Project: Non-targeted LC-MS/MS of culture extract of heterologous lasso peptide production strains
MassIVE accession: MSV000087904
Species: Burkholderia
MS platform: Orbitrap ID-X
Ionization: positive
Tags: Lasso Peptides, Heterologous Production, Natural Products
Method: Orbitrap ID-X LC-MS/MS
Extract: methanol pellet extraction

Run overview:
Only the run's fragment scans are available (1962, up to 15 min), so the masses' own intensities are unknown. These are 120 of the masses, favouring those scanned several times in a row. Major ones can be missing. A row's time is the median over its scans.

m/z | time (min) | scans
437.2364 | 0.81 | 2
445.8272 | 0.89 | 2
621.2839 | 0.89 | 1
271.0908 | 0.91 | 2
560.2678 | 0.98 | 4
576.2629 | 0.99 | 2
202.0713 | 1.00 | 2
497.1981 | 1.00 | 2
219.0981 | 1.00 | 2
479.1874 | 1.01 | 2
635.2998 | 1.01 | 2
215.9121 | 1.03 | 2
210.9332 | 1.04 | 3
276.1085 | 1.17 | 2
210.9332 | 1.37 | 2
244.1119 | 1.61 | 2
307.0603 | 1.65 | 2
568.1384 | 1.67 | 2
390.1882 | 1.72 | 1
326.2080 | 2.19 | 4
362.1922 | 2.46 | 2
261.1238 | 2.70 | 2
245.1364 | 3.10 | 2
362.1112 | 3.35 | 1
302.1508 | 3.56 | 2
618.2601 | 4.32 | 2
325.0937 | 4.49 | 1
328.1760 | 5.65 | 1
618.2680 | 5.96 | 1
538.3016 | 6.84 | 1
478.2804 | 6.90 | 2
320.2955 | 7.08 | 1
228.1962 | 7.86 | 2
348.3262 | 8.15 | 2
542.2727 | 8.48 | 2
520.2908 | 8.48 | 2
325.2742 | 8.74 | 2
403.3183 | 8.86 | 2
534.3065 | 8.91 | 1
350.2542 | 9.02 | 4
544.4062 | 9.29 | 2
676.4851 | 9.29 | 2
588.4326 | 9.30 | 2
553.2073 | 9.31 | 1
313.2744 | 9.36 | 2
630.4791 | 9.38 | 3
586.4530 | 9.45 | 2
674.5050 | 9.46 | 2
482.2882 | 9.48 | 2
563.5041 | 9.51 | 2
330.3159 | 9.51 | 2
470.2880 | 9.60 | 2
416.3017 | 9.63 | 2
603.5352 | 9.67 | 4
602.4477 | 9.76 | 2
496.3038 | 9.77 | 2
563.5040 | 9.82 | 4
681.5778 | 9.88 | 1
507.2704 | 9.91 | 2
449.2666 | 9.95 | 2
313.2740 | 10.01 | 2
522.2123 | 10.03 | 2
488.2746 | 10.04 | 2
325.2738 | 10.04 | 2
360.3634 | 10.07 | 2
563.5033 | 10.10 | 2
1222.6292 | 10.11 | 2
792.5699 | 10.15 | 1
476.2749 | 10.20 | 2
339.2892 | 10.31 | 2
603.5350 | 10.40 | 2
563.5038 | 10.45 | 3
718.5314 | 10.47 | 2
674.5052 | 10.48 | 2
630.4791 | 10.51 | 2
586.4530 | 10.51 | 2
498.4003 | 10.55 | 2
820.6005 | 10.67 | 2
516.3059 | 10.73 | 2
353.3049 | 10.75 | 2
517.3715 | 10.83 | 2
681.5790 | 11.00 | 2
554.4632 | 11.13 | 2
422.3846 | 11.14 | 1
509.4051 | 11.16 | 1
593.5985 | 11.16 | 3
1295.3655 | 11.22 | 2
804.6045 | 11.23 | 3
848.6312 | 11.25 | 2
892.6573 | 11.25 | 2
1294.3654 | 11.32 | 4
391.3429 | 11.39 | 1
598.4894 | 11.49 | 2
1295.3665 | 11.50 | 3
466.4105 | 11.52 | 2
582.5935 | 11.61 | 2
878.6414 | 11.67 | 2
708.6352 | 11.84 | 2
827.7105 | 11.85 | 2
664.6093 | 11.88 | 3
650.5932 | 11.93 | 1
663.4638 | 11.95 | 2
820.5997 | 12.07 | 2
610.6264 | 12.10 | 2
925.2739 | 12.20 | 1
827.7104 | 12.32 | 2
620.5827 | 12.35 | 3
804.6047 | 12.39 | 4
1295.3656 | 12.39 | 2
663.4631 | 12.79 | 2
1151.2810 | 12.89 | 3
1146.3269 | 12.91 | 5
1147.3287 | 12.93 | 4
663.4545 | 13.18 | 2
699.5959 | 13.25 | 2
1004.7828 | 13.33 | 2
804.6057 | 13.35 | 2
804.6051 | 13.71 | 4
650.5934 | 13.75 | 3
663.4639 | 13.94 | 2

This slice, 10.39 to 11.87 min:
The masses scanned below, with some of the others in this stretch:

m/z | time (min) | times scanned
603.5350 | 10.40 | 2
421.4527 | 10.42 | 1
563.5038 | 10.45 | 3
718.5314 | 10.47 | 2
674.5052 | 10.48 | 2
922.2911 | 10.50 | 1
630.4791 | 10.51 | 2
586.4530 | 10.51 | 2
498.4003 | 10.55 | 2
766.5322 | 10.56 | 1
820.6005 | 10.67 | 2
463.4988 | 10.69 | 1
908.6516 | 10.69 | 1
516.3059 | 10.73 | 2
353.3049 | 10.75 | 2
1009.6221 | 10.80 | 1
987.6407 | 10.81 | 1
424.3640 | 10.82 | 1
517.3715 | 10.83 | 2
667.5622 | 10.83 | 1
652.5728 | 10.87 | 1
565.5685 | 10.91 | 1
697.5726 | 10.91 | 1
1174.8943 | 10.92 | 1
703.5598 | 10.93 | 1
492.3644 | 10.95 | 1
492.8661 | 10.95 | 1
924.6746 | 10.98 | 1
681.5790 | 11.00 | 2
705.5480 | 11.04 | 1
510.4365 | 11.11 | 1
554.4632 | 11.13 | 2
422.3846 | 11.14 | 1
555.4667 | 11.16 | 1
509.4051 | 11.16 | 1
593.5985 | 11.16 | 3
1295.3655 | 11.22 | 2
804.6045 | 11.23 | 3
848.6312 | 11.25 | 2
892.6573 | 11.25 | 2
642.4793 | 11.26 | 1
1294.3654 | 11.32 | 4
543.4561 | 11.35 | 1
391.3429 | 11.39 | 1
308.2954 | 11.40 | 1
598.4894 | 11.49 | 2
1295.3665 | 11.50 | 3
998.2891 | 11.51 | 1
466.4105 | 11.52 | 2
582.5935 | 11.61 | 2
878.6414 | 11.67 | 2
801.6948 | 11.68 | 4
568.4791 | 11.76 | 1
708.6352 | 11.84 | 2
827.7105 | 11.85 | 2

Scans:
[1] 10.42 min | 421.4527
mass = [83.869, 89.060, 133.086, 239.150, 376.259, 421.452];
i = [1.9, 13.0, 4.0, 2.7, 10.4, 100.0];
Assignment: Fragments with one fitting formula: 89.060 C4H9O2+.

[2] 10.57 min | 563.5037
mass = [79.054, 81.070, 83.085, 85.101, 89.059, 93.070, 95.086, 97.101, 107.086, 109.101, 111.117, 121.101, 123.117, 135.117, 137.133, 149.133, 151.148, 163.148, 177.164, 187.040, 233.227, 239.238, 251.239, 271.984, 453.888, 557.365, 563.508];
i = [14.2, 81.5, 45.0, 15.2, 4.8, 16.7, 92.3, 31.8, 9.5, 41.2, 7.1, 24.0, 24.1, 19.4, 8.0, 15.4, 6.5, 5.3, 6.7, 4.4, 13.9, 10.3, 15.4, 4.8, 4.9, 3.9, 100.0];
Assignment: Ranked ion formulas (unconfirmed): C36H67O4+ 0.90. Under C36H67O4+: fragments: 239.238 C16H31O+, 177.164 C13H21+, 163.148 C12H19+, 151.148 C11H19+, 149.133 C11H17+, 137.133 C10H17+, 135.117 C10H15+, 123.117 C9H15+, 121.101 C9H13+, 111.117 C8H15+, 109.101 C8H13+, 107.086 C8H11+, 97.101 C7H13+, 95.086 C7H11+, 93.070 C7H9+, 85.101 C6H13+, 83.085 C6H11+, 81.070 C6H9+, 79.054 C6H7+.

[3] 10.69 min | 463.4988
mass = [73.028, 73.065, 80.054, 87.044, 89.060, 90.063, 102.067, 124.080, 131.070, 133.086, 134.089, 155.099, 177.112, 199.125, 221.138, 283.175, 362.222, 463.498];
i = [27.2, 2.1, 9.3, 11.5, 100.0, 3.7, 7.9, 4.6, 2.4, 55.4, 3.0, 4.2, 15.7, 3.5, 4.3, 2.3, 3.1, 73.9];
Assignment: Fragments with one fitting formula: 89.060 C4H9O2+, 87.044 C4H7O2+, 73.028 C3H5O2+.

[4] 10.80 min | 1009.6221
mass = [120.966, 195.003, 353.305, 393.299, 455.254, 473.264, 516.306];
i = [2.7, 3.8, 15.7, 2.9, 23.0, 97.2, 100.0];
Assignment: A weak lead: LPE 19:1, C24H48NO7P, [2M+Na]+. Another ion of the same compound would help confirm this.
Peak assignments: 516.306 C24H48NNaO7P+

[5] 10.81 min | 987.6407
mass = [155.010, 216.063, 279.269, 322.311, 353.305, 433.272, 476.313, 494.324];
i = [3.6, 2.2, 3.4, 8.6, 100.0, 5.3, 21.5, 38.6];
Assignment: Elutes with scan 4, and the two masses fit one molecule, C24H48NO7P, as [2M+Na]+ there and [2M+H]+ here. So this ion is probably C48H97N2O14P2+.
Peak assignments: 476.313 C24H47NO6P+; 353.305 C22H41O3+; 322.311 C21H40NO+

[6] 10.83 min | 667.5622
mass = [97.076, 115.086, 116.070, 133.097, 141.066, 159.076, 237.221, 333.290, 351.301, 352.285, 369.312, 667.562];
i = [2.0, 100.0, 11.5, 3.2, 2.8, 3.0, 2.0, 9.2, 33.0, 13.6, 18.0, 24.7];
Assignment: C39H75N2O6+; most likely C39H74N2O6 as [M+H]+. No structure assigned.
Peak assignments: 667.562 precursor; 369.312 C21H41N2O3+; 352.285 C21H38NO3+; 351.301 C21H39N2O2+; 333.290 C21H37N2O+; 116.070 C5H10NO2+; 115.086 C5H11N2O+
Structure candidates for C39H74N2O6 [M+H]+, most likely first: 0.11 CCCCCCC=CCCCCCCCC(O)CC(=O)OC(CCCCCCCCCCCCC)CC(=O)NC(CCCN)C(=O)O (in silico); 0.89 none of these

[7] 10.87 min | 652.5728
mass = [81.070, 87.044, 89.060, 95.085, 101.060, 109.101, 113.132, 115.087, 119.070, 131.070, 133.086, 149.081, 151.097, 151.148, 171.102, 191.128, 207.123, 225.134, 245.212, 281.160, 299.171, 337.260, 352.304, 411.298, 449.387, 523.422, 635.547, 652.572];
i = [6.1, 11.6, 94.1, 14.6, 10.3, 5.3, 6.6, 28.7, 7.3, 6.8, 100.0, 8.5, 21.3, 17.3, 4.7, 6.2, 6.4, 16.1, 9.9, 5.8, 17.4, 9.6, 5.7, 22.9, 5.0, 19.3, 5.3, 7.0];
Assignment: Fragments with one fitting formula: 151.148 C11H19+, 151.097 C6H15O4+, 149.081 C6H13O4+, 131.070 C6H11O3+, 119.070 C5H11O3+, 115.087 C5H11N2O+, 113.132 C8H17+, 109.101 C8H13+, 101.060 C5H9O2+, 95.085 C7H11+, 89.060 C4H9O2+, 87.044 C4H7O2+, 81.070 C6H9+.

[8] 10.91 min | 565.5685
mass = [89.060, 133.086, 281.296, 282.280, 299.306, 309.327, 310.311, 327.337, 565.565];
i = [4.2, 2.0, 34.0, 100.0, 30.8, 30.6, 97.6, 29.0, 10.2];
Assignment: [M+H]+ of C36H72N2O2; probably N-[2-(hexadecanoylamino)ethyl]octadecanamide, CCCCCCCCCCCCCCCCCC(=O)NCCNC(=O)CCCCCCCCCCCCCCC or a near isomer.
Peak assignments: 565.565 precursor; 327.337 C20H43N2O+; 310.311 C20H40NO+; 309.327 C20H41N2+; 299.306 C18H39N2O+; 282.280 C18H36NO+; 281.296 C18H37N2+

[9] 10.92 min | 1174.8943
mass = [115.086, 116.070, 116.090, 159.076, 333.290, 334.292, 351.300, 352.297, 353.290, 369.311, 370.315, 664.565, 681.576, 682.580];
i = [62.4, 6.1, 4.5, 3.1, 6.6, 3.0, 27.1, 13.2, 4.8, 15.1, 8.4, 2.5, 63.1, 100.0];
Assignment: Fragments with one fitting formula: 116.070 C5H10NO2+, 115.086 C5H11N2O+.

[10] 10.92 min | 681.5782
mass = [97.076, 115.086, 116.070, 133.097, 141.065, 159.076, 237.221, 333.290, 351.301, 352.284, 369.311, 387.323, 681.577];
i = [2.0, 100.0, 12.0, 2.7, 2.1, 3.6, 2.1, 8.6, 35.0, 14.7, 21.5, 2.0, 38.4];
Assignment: Tentatively CCCCCCCCCCCCCC(CC(=O)NC(CCCN)C(=O)O)OC(=O)CC(O)CCCCCCCC1CC1CCCCCC or a related isomer (C40H76N2O6, [M+H]+). Class: Carboxylic acids and derivatives.
Peak assignments: 681.577 precursor; 369.311 C21H41N2O3+; 352.284 C21H38NO3+; 351.301 C21H39N2O2+; 333.290 C21H37N2O+; 116.070 C5H10NO2+; 115.086 C5H11N2O+
Structure candidates for C40H76N2O6 [M+H]+, most likely first: 0.19 CCCCCCCCCCCCCC(CC(=O)NC(CCCN)C(=O)O)OC(=O)CC(O)CCCCCCCC1CC1CCCCCC; 0.19 CCCCCCCCCCCCCC(CC(=O)NC(CCCN)C(=O)O)OC(=O)C(O)CCCCCCCCC1CC1CCCCCC; 0.62 none of these

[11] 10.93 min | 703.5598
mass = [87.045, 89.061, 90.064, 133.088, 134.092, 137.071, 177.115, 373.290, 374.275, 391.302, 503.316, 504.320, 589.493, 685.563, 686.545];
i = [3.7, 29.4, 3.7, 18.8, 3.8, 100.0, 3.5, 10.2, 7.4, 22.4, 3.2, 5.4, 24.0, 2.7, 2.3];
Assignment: Elutes with scan 10, and the two masses fit one molecule, C40H76N2O6, as [M+H]+ there and [M+Na]+ here. Tentatively CCCCCCCCCCCCCC(CC(=O)NC(CCCN)C(=O)O)OC(=O)CC(O)CCCCCCCC1CC1CCCCCC or a related isomer (C40H76N2O6, [M+Na]+). Another ion of the same compound would help confirm this.
Peak assignments: 373.290 C28H37+; 137.071 C7H9N2O+

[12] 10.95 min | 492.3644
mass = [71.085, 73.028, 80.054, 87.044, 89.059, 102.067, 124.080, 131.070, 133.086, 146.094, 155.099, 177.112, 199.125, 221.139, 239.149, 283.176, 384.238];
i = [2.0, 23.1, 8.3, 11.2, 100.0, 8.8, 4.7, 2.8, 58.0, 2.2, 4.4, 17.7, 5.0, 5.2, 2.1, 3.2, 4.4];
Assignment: Fragments with one fitting formula: 89.059 C4H9O2+, 87.044 C4H7O2+, 73.028 C3H5O2+.

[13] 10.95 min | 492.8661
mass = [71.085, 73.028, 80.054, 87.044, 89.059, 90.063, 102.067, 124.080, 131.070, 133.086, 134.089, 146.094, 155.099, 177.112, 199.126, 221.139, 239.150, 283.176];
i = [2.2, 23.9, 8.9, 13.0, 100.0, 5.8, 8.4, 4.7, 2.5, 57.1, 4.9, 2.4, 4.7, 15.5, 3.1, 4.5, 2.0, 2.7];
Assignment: Fragments with one fitting formula: 89.059 C4H9O2+, 87.044 C4H7O2+, 73.028 C3H5O2+.

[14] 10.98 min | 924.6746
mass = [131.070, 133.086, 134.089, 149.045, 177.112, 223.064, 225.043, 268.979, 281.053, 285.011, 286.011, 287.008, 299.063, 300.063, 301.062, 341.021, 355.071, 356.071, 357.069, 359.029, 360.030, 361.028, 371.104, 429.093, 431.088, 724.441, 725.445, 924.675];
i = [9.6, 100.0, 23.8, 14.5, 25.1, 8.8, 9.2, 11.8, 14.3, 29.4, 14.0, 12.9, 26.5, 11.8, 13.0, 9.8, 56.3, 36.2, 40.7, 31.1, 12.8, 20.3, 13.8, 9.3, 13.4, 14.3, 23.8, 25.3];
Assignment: Fragments with one fitting formula: 131.070 C6H11O3+.

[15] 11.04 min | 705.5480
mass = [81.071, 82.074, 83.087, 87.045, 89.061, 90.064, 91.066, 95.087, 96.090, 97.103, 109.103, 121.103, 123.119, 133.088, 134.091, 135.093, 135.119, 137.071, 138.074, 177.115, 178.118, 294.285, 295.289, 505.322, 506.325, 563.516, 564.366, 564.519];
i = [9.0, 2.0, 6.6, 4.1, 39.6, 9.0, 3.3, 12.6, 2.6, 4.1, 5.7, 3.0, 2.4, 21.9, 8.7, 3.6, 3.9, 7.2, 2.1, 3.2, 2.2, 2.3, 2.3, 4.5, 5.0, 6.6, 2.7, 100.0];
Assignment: Best ion formula, uncertain: C34H77N2O12+. Another ion of the same compound would help confirm this.

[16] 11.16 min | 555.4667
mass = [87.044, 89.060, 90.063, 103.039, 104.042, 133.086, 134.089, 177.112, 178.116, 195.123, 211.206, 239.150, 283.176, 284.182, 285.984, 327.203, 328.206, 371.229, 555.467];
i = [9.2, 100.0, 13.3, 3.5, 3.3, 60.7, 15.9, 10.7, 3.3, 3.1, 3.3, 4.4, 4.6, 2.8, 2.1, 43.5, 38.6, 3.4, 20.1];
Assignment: C29H64NO8+; most likely C29H60O8 as [M+NH4]+. No structure assigned. What was isolated is the M+1 isotope of that ion.

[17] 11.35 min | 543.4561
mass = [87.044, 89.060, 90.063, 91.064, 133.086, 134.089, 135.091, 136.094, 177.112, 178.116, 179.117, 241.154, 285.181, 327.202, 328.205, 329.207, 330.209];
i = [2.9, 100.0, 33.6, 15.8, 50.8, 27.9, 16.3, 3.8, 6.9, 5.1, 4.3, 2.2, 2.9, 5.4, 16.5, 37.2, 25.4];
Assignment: Fragments with one fitting formula: 89.060 C4H9O2+.

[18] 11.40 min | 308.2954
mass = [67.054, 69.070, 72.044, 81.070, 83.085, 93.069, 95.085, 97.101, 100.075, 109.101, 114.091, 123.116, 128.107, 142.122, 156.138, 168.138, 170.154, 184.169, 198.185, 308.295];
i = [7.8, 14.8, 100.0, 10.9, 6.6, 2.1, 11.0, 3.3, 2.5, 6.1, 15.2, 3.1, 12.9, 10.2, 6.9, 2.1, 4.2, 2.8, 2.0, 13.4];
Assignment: A weak lead: FA 18:2 amide of dimethylamine, C20H37NO, [M+H]+.
Peak assignments: 308.295 precursor; 170.154 C10H20NO+; 156.138 C9H18NO+; 142.122 C8H16NO+; 128.107 C7H14NO+; 114.091 C6H12NO+; 109.101 C8H13+; 95.085 C7H11+; 83.085 C6H11+; 81.070 C6H9+; 72.044 C3H6NO+; 69.070 C5H9+; 67.054 C5H7+

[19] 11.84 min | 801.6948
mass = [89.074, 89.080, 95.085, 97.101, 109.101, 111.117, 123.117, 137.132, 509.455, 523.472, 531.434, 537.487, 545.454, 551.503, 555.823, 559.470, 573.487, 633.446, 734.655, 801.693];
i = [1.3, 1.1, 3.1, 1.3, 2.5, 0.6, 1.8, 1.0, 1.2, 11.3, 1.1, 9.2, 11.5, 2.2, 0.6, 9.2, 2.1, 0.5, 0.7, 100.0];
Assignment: C49H94NaO6+; most likely C49H94O6 as [M+Na]+. No structure assigned. Class: Glycerolipids.
Peak assignments: 801.693 precursor; 573.487 C35H66NaO4+; 559.470 C34H64NaO4+; 545.454 C33H62NaO4+; 537.487 C34H65O4+; 523.472 C33H63O4+; 137.132 C10H17+; 123.117 C9H15+; 111.117 C8H15+; 109.101 C8H13+; 97.101 C7H13+; 95.085 C7H11+

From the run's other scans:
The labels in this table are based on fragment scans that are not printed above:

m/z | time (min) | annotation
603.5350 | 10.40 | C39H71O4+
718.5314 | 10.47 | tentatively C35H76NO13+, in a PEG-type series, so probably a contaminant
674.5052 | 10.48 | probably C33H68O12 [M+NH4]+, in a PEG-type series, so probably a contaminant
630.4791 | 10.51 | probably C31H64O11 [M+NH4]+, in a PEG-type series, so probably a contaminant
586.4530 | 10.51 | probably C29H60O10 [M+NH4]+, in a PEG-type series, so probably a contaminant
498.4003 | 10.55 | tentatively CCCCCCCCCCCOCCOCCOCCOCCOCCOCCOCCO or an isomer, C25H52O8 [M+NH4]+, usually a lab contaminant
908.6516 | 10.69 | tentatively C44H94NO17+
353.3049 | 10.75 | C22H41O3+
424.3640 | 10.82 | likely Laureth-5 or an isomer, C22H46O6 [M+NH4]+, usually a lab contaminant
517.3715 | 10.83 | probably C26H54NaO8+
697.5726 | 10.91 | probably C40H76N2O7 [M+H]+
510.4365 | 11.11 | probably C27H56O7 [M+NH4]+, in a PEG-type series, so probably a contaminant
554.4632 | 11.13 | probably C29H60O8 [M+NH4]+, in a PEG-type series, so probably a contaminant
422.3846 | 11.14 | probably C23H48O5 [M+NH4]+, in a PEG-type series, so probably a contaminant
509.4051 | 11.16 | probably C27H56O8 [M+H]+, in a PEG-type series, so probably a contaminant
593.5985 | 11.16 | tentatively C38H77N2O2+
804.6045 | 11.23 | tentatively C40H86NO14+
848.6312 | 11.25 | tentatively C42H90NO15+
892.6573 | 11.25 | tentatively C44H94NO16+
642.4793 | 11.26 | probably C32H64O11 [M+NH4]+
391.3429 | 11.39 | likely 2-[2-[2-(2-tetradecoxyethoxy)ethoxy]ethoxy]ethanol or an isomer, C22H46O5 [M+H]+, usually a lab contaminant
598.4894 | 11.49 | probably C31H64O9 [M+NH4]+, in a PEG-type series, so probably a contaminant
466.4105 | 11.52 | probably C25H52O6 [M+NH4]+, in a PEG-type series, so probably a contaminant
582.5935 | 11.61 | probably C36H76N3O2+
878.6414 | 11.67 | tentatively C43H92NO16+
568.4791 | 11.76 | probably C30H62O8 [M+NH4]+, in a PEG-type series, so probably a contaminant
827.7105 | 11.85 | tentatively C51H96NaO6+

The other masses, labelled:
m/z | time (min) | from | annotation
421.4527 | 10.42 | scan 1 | unlabelled
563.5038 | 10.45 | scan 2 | unlabelled
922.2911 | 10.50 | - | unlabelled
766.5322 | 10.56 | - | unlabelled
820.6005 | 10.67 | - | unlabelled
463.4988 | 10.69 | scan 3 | unlabelled
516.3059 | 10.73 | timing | probably [M+Na]+ of the molecule that gives 1009.6221 (tentatively LPE 19:1)
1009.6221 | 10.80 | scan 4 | tentatively LPE 19:1, C24H48NO7P [2M+Na]+
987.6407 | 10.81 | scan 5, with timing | probably [2M+H]+ of the molecule that gives 1009.6221 (tentatively LPE 19:1)
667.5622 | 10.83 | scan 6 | probably C39H74N2O6 [M+H]+
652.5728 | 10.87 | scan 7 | unlabelled
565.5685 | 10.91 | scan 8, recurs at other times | likely N-[2-(hexadecanoylamino)ethyl]octadecanamide or an isomer, C36H72N2O2 [M+H]+, usually a lab contaminant (perhaps background, or a peak's tail)
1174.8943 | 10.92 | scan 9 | unlabelled
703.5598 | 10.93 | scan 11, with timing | probably [M+Na]+ of the molecule that gives 681.5790 (C40H76N2O6)
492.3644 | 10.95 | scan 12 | unlabelled
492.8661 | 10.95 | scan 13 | unlabelled
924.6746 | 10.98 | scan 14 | unlabelled
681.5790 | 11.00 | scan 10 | tentatively CCCCCCCCCCCCCC(CC(=O)NC(CCCN)C(=O)O)OC(=O)CC(O)CCCCCCCC1CC1CCCCCC or an isomer, C40H76N2O6 [M+H]+
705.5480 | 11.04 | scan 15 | tentatively C34H77N2O12+
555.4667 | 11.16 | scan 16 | perhaps an isotope peak of C29H64NO8+
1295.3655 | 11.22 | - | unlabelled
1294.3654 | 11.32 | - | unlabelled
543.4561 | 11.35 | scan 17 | unlabelled
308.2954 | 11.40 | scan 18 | tentatively FA 18:2 amide of dimethylamine, C20H37NO [M+H]+
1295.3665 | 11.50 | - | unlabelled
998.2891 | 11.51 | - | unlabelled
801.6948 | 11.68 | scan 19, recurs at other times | probably C49H94O6 [M+Na]+ (perhaps background, or a peak's tail)
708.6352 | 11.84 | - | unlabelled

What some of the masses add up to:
- At 10.80 min, 3 masses probably come from one molecule, tentatively LPE 19:1 (C24H48NO7P): 1009.6221 [2M+Na]+, 516.3059 [M+Na]+ and 987.6407 [2M+H]+.
- At 11.00 min, 2 masses probably come from one molecule, tentatively CCCCCCCCCCCCCC(CC(=O)NC(CCCN)C(=O)O)OC(=O)CC(O)CCCCCCCC1CC1CCCCCC or an isomer (C40H76N2O6): 681.5790 [M+H]+ and 703.5598 [M+Na]+.